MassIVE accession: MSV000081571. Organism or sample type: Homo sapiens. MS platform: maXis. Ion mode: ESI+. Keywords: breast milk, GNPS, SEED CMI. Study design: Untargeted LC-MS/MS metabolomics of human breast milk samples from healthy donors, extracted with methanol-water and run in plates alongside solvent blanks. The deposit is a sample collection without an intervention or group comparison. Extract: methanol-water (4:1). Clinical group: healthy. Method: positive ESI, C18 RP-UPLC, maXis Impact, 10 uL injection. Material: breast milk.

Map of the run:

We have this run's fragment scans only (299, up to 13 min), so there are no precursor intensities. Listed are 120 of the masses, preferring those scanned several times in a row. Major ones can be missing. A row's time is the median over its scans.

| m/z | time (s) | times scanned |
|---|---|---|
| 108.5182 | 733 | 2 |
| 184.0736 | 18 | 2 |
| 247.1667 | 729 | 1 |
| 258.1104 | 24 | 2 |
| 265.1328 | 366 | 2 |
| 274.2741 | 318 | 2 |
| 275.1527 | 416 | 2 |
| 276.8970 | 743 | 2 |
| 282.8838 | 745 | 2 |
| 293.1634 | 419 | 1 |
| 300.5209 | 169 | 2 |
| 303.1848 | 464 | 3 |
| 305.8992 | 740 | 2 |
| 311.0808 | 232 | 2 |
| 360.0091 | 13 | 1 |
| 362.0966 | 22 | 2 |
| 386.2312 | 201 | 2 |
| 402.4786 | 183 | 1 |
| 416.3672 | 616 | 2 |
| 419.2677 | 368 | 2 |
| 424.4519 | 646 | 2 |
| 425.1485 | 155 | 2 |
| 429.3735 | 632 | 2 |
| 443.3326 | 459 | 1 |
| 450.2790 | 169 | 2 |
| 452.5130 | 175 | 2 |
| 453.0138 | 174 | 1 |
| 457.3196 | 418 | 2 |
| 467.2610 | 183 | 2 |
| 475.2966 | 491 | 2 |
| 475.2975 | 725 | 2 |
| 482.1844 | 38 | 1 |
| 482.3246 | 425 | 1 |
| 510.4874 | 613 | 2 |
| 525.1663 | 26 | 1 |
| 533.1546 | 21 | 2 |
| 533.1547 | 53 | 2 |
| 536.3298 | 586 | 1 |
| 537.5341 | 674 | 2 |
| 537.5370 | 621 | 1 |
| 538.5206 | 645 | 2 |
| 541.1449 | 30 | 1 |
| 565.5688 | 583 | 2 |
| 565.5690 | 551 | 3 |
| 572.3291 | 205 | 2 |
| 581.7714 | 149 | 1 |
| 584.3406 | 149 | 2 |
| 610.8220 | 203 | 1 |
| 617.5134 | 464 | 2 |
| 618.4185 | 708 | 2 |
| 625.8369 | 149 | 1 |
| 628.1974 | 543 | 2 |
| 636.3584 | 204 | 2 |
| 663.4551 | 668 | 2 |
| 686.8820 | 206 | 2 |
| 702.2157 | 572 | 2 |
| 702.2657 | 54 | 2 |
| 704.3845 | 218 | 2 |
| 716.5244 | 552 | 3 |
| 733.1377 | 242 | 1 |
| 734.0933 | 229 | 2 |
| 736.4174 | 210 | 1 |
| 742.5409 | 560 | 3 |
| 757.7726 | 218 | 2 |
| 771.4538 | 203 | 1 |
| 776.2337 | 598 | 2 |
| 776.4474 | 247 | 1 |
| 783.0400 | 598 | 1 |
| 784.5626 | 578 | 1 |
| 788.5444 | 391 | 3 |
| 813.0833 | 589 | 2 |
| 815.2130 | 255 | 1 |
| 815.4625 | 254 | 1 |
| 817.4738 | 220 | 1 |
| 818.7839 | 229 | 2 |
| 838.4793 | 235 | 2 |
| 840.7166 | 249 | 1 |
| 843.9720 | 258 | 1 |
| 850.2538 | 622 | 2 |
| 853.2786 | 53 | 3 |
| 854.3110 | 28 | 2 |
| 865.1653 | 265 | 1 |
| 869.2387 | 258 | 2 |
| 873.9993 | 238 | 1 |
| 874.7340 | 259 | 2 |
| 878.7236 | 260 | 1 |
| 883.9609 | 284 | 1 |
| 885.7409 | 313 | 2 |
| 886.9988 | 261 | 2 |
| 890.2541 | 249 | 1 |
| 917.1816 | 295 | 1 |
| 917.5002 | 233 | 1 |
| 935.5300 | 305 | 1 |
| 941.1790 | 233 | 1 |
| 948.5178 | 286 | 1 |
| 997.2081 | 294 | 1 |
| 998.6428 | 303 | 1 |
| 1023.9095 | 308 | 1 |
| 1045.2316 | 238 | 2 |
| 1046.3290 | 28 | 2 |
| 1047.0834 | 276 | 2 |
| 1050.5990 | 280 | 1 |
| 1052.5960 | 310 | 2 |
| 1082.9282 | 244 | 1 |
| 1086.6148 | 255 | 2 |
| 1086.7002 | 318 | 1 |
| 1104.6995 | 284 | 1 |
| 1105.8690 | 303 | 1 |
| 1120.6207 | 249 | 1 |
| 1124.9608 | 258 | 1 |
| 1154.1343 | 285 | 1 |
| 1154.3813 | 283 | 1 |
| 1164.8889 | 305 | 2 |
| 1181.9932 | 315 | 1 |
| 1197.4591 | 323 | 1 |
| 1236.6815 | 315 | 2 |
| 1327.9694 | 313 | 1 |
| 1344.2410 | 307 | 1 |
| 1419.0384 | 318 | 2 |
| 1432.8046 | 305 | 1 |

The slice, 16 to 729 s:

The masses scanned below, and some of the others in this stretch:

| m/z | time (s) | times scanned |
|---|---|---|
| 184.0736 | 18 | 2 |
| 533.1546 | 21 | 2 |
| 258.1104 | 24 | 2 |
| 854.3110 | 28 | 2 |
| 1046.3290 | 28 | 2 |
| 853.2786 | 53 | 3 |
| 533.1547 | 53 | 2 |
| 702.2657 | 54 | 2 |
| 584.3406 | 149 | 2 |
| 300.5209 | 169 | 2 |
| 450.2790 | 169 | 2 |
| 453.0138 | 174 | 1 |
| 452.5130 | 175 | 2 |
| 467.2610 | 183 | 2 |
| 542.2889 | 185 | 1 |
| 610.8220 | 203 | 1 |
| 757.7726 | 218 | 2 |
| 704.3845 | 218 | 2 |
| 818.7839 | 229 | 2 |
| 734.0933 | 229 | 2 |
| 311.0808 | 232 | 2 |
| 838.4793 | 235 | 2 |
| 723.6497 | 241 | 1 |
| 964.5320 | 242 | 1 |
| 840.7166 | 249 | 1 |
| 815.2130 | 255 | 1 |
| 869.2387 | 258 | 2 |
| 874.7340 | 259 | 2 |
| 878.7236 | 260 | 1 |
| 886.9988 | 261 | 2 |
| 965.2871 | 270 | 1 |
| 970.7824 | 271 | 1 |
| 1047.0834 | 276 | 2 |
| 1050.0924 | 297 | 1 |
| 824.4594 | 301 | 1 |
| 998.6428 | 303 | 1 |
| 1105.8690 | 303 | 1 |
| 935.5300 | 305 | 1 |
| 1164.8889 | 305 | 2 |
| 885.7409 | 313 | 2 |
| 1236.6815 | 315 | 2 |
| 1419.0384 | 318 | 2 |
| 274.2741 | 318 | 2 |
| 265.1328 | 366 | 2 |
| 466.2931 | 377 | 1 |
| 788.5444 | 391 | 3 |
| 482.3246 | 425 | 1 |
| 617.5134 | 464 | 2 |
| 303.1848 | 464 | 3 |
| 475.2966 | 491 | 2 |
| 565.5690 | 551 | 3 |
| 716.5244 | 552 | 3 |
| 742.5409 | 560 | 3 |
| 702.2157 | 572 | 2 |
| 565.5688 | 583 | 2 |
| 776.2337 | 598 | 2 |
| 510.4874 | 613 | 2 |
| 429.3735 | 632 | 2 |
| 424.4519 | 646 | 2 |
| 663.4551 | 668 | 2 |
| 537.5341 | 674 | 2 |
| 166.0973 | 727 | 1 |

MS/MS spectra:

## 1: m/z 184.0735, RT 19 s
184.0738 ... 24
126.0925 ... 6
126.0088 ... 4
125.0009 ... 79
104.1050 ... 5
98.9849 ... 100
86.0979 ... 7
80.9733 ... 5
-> C5H14NO4P, [M+H]+: Phosphocholine or an isomer (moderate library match). C[N+](C)(C)CCOP(=O)([O-])O.
Assigned peaks: 80.9733 H2O3P+; 98.9849 H4O4P+; 125.0009 C2H6O4P+; 184.0738 C5H15NO4P+ precursor

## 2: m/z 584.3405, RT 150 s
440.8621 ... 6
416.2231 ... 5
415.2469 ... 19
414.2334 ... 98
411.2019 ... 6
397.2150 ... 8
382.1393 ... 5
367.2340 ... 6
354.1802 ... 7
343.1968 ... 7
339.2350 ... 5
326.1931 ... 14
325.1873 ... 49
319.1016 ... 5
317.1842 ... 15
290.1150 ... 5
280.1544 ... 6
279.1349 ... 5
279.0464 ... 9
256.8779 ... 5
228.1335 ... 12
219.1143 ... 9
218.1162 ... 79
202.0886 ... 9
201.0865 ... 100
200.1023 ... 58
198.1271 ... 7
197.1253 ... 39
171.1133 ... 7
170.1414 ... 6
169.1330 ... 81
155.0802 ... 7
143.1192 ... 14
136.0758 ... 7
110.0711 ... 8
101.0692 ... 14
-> Likely formula C26H45N7O8 ([M+H]+, ion C26H46N7O8+). Estimated probability 0.95.
Assigned peaks: 110.0711 C5H8N3+; 136.0758 C8H10NO+; 143.1192 C7H15N2O+; 170.1414 C7H16N5+; 171.1133 C8H15N2O2+; 197.1253 C5H17N4O4+; 200.1023 C6H12N6O2+•; 218.1162 C9H12N7+; 219.1143 C12H15N2O2+; 228.1335 C8H16N6O2+•; 280.1544 C15H22NO4+; 319.1016 C9H15N6O7+; 339.2350 C12H31N6O5+; 397.2150 C23H29N2O4+; 414.2334 C13H32N7O8+; 415.2469 C20H35N2O7+

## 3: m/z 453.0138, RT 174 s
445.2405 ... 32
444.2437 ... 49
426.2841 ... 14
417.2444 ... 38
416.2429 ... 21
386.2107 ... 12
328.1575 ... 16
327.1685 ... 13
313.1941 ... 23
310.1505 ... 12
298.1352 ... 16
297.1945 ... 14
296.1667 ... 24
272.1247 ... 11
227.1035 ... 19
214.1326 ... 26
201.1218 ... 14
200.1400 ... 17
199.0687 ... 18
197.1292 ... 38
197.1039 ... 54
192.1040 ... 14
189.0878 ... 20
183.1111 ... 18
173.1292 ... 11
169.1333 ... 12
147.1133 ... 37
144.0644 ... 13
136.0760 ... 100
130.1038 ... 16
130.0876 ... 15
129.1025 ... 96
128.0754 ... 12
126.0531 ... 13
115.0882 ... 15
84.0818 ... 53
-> By mass alone: 173.1292 C8H17N2O2+, 147.1133 C6H15N2O2+, 84.0818 C5H10N+. Possible markers: 84.0818 (lysine or pipecolate immonium).

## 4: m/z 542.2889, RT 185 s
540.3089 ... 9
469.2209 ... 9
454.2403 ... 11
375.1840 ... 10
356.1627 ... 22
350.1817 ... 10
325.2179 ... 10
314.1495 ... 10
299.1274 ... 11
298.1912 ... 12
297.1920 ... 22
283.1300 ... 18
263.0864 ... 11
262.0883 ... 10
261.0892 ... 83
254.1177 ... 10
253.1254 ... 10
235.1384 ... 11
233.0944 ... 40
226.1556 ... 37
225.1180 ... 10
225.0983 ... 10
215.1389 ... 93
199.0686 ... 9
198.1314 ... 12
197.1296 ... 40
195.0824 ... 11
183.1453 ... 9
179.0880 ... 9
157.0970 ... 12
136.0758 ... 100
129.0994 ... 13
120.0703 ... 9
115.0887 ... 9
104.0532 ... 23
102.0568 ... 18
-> Ranked ion formulas (unconfirmed): C26H44N3O7S+, score 0.09.

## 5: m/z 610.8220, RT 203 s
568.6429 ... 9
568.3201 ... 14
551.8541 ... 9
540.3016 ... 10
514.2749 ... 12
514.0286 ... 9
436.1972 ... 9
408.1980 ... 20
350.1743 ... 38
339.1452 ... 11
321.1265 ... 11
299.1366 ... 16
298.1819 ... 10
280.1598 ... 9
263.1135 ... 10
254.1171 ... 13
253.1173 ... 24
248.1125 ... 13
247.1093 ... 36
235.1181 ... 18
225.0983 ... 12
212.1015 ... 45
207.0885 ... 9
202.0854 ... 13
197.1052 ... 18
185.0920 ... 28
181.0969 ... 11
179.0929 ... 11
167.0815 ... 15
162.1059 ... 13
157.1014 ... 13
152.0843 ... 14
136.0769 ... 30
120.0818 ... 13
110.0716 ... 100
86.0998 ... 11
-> By mass alone: 157.1014 C12H13+, 136.0769 C8H10NO+, 120.0818 C8H10N+, 110.0716 C5H8N3+. Possible markers: 136.0769 (tyrosine immonium), 110.0716 (histidine immonium).

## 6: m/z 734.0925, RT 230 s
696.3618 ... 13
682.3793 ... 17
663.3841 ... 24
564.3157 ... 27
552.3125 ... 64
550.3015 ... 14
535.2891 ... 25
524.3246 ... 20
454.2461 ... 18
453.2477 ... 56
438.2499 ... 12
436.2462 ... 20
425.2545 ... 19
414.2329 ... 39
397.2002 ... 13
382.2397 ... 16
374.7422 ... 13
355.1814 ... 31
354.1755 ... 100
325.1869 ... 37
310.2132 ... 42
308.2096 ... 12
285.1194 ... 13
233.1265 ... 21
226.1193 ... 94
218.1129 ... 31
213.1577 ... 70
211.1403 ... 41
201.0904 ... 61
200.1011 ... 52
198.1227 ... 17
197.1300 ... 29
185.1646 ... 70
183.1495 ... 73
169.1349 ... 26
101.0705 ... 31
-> By mass alone: 169.1349 C9H17N2O+, 101.0705 C4H9N2O+.

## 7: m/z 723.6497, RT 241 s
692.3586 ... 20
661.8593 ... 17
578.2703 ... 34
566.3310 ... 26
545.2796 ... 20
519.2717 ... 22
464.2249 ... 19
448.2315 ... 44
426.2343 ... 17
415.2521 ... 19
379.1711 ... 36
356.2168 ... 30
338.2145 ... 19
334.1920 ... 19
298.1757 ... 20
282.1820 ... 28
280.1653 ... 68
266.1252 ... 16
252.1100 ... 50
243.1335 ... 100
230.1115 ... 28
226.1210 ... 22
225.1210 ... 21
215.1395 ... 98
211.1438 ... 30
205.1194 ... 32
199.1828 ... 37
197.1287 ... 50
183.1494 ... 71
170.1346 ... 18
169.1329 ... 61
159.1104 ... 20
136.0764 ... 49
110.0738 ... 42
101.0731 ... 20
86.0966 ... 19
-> By mass alone: 136.0764 C8H10NO+, 86.0966 C5H12N+. Possible markers: 136.0764 (tyrosine immonium), 86.0966 (leucine or isoleucine immonium).

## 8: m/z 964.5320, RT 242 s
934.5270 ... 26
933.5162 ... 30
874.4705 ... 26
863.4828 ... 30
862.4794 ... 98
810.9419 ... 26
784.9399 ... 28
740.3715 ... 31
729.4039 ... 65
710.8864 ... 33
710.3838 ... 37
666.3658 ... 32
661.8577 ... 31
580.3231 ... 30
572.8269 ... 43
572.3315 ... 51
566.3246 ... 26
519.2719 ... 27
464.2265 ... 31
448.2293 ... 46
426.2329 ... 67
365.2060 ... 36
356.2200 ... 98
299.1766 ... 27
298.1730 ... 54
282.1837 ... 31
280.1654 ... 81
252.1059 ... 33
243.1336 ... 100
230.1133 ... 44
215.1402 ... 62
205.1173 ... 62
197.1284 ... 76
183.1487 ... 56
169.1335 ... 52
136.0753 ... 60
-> Losses from the precursor: CH2O to 934.5270.

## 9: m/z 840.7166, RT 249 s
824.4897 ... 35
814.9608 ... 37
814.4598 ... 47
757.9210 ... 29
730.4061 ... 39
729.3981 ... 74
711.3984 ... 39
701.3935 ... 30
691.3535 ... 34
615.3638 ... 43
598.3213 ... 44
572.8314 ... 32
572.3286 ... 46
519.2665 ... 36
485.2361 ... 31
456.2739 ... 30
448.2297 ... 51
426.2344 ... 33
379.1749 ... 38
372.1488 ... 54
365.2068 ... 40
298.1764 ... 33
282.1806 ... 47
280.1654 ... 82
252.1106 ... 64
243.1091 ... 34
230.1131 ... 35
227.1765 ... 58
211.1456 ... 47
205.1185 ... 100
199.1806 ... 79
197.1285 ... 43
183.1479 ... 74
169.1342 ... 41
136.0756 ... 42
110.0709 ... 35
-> By mass alone: 169.1342 C9H17N2O+, 110.0709 C5H8N3+. Possible markers: 110.0709 (histidine immonium).

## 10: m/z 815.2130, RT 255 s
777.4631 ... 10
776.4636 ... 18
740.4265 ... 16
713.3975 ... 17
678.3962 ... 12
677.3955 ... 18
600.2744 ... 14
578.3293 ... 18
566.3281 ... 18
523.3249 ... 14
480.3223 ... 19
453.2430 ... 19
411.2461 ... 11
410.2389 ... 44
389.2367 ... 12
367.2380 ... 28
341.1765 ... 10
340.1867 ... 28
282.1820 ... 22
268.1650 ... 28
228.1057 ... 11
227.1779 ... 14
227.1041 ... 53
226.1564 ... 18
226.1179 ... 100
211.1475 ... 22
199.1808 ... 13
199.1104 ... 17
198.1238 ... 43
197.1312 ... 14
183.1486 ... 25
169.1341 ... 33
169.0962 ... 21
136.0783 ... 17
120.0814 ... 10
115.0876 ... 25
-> By mass alone: 169.1341 C9H17N2O+, 120.0814 C8H10N+, 115.0876 C5H11N2O+.

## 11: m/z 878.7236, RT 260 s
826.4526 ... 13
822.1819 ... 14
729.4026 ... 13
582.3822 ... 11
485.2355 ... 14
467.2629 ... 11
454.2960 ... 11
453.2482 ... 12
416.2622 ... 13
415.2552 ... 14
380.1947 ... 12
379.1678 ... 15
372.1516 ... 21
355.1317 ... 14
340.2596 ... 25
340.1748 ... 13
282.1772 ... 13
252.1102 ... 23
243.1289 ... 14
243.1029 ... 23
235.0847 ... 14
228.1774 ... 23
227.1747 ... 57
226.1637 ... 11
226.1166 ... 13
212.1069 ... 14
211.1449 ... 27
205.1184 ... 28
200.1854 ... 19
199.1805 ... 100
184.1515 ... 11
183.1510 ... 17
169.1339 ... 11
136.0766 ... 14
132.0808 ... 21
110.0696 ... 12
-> Best ion formula, uncertain: C56H96NO6+. Some main peaks are unassigned, so the spectrum may be mixed.

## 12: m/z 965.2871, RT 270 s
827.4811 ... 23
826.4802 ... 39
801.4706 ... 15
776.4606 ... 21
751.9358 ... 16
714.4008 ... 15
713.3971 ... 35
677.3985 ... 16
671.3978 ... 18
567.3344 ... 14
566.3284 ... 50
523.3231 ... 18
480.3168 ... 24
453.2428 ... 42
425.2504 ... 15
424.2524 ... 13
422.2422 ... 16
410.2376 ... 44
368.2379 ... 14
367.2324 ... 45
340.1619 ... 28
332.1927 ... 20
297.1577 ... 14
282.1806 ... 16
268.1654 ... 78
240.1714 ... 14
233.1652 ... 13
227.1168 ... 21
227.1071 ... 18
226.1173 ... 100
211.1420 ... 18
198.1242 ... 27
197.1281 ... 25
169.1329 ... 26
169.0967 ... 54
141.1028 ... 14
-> By mass alone: 141.1028 C7H13N2O+.

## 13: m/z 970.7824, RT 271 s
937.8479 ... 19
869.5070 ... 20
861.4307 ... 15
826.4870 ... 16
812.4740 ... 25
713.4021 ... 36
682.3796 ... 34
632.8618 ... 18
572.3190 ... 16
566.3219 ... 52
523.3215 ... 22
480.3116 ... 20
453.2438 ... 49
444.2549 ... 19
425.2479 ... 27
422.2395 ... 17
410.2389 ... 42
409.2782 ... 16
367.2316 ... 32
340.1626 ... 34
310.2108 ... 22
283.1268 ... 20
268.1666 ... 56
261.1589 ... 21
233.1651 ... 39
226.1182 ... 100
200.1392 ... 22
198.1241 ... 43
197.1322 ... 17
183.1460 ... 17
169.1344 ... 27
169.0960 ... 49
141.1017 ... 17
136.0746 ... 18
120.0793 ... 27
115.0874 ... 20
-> By mass alone: 169.1344 C9H17N2O+, 115.0874 C5H11N2O+.

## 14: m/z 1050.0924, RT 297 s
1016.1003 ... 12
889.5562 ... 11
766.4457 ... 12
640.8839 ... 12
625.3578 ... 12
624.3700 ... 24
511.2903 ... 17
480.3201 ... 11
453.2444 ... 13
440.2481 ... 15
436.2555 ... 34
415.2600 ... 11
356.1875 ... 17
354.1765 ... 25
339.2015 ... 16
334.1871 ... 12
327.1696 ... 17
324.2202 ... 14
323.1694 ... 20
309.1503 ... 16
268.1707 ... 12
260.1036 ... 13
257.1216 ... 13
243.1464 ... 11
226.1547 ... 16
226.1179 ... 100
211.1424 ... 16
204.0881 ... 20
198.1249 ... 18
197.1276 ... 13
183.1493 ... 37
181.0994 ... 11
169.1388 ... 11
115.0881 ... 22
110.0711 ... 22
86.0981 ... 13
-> By mass alone: 110.0711 C5H8N3+. Possible markers: 110.0711 (histidine immonium).

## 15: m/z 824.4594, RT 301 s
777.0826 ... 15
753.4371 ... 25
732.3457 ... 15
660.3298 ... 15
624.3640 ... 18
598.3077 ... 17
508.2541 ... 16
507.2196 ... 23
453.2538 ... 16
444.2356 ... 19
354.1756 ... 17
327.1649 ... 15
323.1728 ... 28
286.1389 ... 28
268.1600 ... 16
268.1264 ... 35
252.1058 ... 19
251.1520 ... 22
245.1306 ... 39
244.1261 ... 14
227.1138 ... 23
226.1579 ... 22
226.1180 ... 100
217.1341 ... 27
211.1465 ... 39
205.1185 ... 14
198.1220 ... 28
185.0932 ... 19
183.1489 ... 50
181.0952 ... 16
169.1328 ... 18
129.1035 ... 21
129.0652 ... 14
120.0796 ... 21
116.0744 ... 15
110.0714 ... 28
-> By mass alone: 129.1035 C6H13N2O+, 110.0714 C5H8N3+. Possible markers: 110.0714 (histidine immonium).

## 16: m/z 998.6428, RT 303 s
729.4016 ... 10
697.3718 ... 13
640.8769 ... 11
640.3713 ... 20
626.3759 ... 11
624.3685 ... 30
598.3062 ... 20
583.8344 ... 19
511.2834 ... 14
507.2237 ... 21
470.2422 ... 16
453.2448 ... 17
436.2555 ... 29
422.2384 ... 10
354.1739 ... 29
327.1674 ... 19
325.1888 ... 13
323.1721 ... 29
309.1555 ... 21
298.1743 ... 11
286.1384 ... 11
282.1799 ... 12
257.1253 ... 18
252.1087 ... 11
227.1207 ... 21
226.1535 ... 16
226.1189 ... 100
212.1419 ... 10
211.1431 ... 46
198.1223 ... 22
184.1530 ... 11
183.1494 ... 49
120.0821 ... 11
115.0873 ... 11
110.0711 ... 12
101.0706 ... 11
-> By mass alone: 115.0873 C5H11N2O+, 110.0711 C5H8N3+, 101.0706 C4H9N2O+.

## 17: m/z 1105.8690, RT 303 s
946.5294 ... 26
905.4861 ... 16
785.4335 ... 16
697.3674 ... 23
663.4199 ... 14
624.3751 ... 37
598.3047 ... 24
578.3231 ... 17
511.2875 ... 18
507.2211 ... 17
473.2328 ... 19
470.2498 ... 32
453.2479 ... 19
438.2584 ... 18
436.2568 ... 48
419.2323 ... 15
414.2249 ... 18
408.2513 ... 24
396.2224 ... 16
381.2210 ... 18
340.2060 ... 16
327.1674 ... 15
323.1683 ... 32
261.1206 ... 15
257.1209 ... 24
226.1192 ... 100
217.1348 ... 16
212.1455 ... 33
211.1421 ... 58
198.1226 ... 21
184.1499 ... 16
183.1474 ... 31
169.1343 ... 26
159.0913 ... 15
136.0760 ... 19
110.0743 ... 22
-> By mass alone: 169.1343 C9H17N2O+.

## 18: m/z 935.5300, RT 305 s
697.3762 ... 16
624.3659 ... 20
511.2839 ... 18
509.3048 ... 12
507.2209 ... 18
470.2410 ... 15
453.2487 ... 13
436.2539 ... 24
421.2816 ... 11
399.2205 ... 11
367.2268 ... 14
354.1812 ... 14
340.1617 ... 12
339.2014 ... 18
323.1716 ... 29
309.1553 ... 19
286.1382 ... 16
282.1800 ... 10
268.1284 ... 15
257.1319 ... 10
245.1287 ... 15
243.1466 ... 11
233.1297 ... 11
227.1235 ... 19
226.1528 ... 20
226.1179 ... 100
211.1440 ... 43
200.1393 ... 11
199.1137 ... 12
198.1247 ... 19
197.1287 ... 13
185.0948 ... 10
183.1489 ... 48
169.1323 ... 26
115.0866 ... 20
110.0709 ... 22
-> By mass alone: 115.0866 C5H11N2O+, 110.0709 C5H8N3+. Possible markers: 110.0709 (histidine immonium).

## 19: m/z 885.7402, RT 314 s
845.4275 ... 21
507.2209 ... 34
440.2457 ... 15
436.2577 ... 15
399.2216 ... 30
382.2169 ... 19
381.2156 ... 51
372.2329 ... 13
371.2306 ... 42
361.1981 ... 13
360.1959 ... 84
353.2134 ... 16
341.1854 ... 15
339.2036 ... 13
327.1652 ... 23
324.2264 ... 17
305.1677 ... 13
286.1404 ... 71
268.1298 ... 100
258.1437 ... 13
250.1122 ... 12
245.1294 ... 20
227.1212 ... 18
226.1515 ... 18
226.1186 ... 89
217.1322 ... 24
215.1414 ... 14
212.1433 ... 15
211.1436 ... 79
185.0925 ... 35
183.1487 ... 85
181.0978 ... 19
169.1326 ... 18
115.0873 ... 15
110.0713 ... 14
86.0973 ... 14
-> By mass alone: 115.0873 C5H11N2O+, 110.0713 C5H8N3+, 86.0973 C5H12N+.

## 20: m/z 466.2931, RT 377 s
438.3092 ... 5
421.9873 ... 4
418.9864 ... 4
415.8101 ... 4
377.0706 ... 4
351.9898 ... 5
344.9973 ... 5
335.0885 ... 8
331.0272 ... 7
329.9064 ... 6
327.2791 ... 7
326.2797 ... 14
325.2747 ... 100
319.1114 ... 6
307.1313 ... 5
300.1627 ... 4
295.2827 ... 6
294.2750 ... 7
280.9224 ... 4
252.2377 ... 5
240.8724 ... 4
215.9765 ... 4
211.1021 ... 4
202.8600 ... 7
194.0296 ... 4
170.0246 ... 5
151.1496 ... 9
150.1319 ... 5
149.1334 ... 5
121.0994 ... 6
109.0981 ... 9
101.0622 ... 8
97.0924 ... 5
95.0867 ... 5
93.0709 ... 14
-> Level 3: LPE 17:1 | C22H44NO7P | [M+H]+. Double-bond position and branching are not determined.
Assigned peaks: 93.0709 C7H9+; 95.0867 C7H11+; 149.1334 C11H17+; 151.1496 C11H19+; 307.1313 C13H24O6P+; 325.2747 C20H37O3+

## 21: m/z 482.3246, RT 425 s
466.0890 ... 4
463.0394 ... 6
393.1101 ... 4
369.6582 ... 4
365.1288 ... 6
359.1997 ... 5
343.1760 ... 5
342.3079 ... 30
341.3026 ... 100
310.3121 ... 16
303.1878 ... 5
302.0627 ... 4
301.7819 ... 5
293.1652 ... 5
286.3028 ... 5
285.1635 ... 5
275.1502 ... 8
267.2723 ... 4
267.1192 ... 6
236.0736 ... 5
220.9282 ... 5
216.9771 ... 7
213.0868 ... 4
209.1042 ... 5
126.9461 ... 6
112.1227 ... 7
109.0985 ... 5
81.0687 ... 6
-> The ion is C23H49NO7P+. This ion alone may not settle the call.

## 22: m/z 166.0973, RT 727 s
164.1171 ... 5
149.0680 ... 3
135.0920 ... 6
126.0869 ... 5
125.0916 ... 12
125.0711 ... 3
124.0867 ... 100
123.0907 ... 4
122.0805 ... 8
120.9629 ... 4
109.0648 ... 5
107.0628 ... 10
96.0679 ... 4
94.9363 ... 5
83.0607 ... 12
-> Likely formula C8H11N3O ([M+H]+, ion C8H12N3O+). Estimated probability 0.96.
Assigned peaks: 83.0607 C4H7N2+; 109.0648 C7H9O+; 124.0867 C6H10N3+

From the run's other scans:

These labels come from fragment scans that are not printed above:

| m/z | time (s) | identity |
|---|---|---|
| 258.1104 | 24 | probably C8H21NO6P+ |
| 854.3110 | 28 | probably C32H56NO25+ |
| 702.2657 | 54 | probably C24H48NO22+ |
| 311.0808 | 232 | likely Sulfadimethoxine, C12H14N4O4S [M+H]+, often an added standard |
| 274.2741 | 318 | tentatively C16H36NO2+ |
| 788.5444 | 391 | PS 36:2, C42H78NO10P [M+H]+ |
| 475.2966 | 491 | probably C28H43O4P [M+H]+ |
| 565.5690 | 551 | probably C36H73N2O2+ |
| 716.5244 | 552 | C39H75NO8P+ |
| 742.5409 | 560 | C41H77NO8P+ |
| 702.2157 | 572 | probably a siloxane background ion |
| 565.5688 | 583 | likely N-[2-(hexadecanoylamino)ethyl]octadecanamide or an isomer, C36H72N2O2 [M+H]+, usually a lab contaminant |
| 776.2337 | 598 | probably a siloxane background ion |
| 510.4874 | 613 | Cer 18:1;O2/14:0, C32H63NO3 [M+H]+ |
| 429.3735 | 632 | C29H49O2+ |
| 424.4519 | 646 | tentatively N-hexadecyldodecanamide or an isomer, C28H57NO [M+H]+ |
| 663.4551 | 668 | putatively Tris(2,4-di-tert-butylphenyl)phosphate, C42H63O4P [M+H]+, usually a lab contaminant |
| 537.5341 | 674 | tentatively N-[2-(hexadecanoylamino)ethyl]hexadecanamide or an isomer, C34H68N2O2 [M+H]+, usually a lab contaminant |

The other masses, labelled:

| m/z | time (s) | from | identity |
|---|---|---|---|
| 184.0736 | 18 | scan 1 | tentatively Phosphocholine or an isomer, C5H14NO4P [M+H]+ |
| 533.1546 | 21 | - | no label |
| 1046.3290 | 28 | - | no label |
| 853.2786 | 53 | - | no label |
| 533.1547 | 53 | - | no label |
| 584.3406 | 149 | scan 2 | probably C26H45N7O8 [M+H]+ |
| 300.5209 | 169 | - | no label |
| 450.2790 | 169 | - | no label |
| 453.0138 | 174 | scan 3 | no label |
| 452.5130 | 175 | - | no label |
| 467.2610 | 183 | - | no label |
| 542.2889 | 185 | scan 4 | no label |
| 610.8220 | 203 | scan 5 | no label |
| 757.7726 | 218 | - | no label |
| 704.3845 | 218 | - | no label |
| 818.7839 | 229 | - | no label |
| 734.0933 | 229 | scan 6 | no label |
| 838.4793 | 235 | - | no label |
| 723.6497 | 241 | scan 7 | no label |
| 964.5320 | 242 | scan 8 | no label |
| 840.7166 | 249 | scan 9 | no label |
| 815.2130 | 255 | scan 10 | no label |
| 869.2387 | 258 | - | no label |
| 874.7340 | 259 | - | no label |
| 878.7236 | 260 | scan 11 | tentatively C56H96NO6+ (the spectrum may be mixed) |
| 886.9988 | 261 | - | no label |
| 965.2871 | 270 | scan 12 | no label |
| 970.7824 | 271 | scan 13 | no label |
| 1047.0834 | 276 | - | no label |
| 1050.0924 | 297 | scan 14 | no label |
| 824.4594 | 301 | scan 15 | no label |
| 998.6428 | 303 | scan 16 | no label |
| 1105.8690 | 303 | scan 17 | no label |
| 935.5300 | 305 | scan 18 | no label |
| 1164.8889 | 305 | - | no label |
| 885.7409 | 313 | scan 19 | no label |
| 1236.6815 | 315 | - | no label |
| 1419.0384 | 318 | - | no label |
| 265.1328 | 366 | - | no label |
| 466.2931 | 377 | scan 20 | LPE 17:1, C22H44NO7P [M+H]+ |
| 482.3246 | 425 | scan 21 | probably C23H49NO7P+ |
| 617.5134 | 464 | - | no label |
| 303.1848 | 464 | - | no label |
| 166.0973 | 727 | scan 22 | probably C8H11N3O [M+H]+ |